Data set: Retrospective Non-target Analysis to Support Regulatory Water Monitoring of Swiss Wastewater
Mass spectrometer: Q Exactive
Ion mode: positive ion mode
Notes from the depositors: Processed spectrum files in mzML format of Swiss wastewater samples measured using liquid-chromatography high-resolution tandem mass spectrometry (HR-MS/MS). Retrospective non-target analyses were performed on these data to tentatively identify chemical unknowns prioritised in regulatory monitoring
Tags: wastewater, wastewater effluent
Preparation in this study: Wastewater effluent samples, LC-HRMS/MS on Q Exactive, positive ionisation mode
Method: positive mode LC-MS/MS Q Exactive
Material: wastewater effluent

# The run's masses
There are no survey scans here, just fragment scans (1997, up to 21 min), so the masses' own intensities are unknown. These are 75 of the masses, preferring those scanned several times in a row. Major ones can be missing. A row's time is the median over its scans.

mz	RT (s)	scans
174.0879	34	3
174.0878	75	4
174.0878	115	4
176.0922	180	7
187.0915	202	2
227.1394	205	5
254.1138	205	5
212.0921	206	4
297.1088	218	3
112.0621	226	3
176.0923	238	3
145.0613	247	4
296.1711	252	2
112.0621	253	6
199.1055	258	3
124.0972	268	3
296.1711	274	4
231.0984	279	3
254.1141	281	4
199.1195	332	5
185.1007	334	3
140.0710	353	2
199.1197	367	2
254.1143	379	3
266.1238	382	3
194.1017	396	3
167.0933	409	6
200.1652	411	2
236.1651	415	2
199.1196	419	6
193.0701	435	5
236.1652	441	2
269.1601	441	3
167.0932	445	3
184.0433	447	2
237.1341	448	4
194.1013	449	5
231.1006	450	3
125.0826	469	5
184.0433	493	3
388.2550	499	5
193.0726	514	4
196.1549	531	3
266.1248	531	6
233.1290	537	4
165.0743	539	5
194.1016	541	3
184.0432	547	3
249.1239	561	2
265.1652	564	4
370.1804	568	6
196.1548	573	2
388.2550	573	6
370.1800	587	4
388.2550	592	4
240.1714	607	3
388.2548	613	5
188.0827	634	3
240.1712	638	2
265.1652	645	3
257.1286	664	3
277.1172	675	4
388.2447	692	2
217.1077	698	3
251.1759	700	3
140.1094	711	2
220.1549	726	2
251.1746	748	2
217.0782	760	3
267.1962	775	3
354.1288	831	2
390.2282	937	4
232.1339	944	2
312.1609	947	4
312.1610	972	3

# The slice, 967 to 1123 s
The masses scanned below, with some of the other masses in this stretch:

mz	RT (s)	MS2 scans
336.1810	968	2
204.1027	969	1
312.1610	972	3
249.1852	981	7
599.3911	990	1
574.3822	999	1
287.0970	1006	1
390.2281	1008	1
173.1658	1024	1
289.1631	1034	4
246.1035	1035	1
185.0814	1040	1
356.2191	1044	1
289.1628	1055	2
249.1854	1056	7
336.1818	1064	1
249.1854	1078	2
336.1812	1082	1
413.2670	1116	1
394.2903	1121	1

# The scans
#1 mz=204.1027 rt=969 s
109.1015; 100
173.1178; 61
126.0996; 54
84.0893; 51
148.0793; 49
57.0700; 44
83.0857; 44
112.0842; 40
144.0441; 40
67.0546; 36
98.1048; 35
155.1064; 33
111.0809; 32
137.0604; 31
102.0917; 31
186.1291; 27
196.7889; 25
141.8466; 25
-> Tentative composition C12H14NO2+. This spectrum alone may not be enough to confirm it.

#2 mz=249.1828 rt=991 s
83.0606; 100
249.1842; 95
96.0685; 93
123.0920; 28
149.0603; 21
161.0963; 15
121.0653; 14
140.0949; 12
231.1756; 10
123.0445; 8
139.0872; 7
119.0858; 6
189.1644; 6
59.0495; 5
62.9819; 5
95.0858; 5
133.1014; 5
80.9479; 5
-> Small ions: 95.0858 C7H11+, 59.0495 C3H7O+.

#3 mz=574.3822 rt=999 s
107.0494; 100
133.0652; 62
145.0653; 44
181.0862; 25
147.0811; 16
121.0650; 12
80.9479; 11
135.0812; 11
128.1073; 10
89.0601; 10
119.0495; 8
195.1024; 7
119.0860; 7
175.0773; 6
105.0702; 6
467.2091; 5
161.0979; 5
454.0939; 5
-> Small ions: 135.0812 C9H11O+, 128.1073 C7H14NO+, 121.0650 C8H9O+, 119.0860 C9H11+, 107.0494 C7H7O+, 105.0702 C8H9+, 89.0601 C4H9O2+. Tentative formulas, best first: C26H56NO12+ 0.13.

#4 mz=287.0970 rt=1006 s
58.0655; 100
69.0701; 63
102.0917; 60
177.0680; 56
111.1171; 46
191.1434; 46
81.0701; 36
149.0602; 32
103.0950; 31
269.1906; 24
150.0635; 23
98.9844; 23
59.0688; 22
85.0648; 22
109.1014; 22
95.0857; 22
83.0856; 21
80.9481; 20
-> Small ions: 111.1171 C8H15+, 109.1014 C8H13+, 95.0857 C7H11+, 85.0648 C5H9O+, 83.0856 C6H11+, 81.0701 C6H9+, 69.0701 C5H9+, 58.0655 C3H8N+.

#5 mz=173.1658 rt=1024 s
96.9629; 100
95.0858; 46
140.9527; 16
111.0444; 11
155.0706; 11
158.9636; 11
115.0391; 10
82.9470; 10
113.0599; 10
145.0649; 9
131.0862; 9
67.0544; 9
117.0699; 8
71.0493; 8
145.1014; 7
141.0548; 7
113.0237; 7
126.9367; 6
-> C9H21N2O+; most likely C9H20N2O as [M+H]+. No structure assigned.

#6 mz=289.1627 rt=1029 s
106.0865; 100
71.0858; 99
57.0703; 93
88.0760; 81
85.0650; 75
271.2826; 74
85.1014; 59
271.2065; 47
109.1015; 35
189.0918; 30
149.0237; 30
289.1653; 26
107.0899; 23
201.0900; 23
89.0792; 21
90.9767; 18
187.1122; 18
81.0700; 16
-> Small ions: 109.1015 C8H13+, 106.0865 C4H12NO2+, 88.0760 C4H10NO+, 85.1014 C6H13+, 85.0650 C5H9O+, 81.0700 C6H9+, 71.0858 C5H11+, 57.0703 C4H9+.

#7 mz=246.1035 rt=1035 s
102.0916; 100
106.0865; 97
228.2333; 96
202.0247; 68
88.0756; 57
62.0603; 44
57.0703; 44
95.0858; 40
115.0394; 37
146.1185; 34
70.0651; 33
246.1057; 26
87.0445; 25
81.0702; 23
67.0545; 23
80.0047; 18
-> Small ions: 81.0702 C6H9+, 67.0545 C5H7+.

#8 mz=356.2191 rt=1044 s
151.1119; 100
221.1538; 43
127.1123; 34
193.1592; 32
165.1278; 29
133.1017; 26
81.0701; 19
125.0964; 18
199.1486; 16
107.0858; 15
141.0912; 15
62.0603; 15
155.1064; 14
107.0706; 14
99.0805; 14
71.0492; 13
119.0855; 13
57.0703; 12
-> Tentative composition C17H30N3O5+. This spectrum alone may not be enough to confirm it.
Candidates for C17H29N3O5 [M+H]+, with the chance of each:
  N(alpha)-acetyl-N(tele)-(1,4-dihydroxynonan-3-yl)-histidine, CCCCCC(O)C(CCO)n1cnc(CC(NC(C)=O)C(=O)O)c1: 34%
  other: 66%
Peaks:
  221.1538 C14H21O2+ (C3H9N3O3 lost)
  199.1486 C15H19+
  193.1592 C13H21O+ (C4H9N3O4 lost)
  165.1278 C11H17O+ (C6H13N3O4 lost)
  155.1064 C9H15O2+
  151.1119 C10H15O+
  141.0912 C8H13O2+
  133.1017 C10H13+
  127.1123 C8H15O+
  125.0964 C8H13O+
  119.0855 C9H11+
  107.0858 C8H11+
  107.0706 C4H11O3+
  99.0805 C6H11O+
  81.0701 C6H9+
  71.0492 C4H7O+
  62.0603 C2H8NO+
  57.0703 C4H9+

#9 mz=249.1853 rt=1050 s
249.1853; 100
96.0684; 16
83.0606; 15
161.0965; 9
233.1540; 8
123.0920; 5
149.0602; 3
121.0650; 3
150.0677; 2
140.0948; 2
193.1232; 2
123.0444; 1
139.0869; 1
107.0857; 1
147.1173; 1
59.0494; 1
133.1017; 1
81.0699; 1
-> C16H25O2+; most likely C16H24O2 as [M+H]+. No structure assigned.

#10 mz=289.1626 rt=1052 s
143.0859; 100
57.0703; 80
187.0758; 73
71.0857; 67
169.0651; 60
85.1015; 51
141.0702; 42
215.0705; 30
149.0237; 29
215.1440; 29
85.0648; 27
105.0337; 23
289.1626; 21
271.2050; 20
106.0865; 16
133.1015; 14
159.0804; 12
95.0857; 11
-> Small ions: 143.0859 C11H11+, 141.0702 C11H9+, 133.1015 C10H13+, 106.0865 C4H12NO2+, 95.0857 C7H11+, 85.1015 C6H13+, 85.0648 C5H9O+, 71.0857 C5H11+, 57.0703 C4H9+.

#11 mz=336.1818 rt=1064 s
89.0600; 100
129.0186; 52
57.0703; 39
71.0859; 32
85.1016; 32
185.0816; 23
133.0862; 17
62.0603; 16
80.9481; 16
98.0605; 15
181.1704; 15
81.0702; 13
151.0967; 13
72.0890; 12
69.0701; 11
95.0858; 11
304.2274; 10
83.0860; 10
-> Tentative formulas, best first: C18H26NO5+ 0.64. Assuming C18H26NO5+: peaks explained: 185.0816 C9H13O4+, 151.0967 C6H15O4+, 129.0186 C5H5O4+, 98.0605 C5H8NO+, 95.0858 C7H11+, 85.1016 C6H13+, 83.0860 C6H11+, 81.0702 C6H9+, 71.0859 C5H11+, 69.0701 C5H9+, 62.0603 C2H8NO+, 57.0703 C4H9+.

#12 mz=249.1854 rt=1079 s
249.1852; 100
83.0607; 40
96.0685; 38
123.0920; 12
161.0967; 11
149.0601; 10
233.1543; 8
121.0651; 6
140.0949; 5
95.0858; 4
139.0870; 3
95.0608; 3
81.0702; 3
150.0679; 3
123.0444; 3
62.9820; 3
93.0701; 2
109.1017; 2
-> Composition C16H25O2+; not identified further. This scan alone may not settle the call.

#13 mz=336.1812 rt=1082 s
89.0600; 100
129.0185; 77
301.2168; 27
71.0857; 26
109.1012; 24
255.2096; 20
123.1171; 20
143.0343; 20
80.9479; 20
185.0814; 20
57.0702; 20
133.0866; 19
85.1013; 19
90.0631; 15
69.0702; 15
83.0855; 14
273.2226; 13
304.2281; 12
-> Small ions: 143.0343 C6H7O4+, 133.0866 C6H13O3+, 129.0185 C5H5O4+, 123.1171 C9H15+, 109.1012 C8H13+, 89.0600 C4H9O2+, 85.1013 C6H13+, 83.0855 C6H11+, 71.0857 C5H11+, 69.0702 C5H9+, 57.0702 C4H9+. Often a marker: 133.0866 (polyethylene glycol unit), 89.0600 (polyethylene glycol unit); isomers are possible. Tentative formulas, best first: C18H26NO5+ 0.41.

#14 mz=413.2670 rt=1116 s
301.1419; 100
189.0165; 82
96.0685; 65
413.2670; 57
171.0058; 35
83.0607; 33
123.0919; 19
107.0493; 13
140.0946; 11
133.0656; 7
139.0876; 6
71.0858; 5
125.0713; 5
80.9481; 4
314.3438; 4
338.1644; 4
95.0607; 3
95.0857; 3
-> Tentatively Dioctyl Phthalate, CCCCCCCCOC(=O)c1ccccc1C(=O)OCCCCCCCC or a related isomer (C24H38O4, [M+Na]+). Class: Benzene and substituted derivatives.
Candidates for C24H38O4 [M+Na]+, with the chance of each:
  Dioctyl Phthalate, CCCCCCCCOC(=O)c1ccccc1C(=O)OCCCCCCCC: 17%
  Diisooctyl phthalate, CC(C)CCCCCOC(=O)c1ccccc1C(=O)OCCCCCC(C)C: 14%
  CCCCCCC(C)OC(=O)c1ccccc1C(=O)OC(C)CCCCCC: 10%
  other: 59%
Peaks:
  413.2670 precursor
  301.1419 C16H22NaO4+ (C8H16 lost)
  189.0165 C8H6NaO4+
  133.0656 C9H9O+
  107.0493 C7H7O+
  71.0858 C5H11+

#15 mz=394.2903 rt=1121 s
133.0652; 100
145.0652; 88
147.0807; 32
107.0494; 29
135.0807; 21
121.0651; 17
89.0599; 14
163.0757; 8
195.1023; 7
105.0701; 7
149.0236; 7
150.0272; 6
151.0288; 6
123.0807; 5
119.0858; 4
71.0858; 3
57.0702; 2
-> Small ions: 135.0807 C9H11O+, 123.0807 C8H11O+, 121.0651 C8H9O+, 107.0494 C7H7O+, 105.0701 C8H9+, 89.0599 C4H9O2+.

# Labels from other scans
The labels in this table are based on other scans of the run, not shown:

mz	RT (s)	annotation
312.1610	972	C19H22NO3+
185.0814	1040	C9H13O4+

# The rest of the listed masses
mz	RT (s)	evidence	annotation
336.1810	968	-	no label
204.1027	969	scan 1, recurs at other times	tentatively C12H14NO2+ (perhaps background, or a peak's tail)
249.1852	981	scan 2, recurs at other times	no label (perhaps background, or a peak's tail)
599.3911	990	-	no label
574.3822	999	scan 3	no label
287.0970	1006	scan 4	no label
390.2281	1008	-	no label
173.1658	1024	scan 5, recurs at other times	probably C9H20N2O [M+H]+ (perhaps background, or a peak's tail)
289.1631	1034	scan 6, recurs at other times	no label (perhaps background, or a peak's tail)
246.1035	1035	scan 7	no label
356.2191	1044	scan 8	tentatively C17H30N3O5+
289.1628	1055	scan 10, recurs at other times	no label (perhaps background, or a peak's tail)
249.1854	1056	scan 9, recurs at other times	probably C16H24O2 [M+H]+ (perhaps background, or a peak's tail)
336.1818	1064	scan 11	no label
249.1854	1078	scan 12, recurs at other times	probably C16H25O2+ (perhaps background, or a peak's tail)
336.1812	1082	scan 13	no label
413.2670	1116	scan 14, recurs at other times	tentatively Dioctyl Phthalate or an isomer, C24H38O4 [M+Na]+, usually a lab contaminant (perhaps background, or a peak's tail)
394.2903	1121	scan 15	no label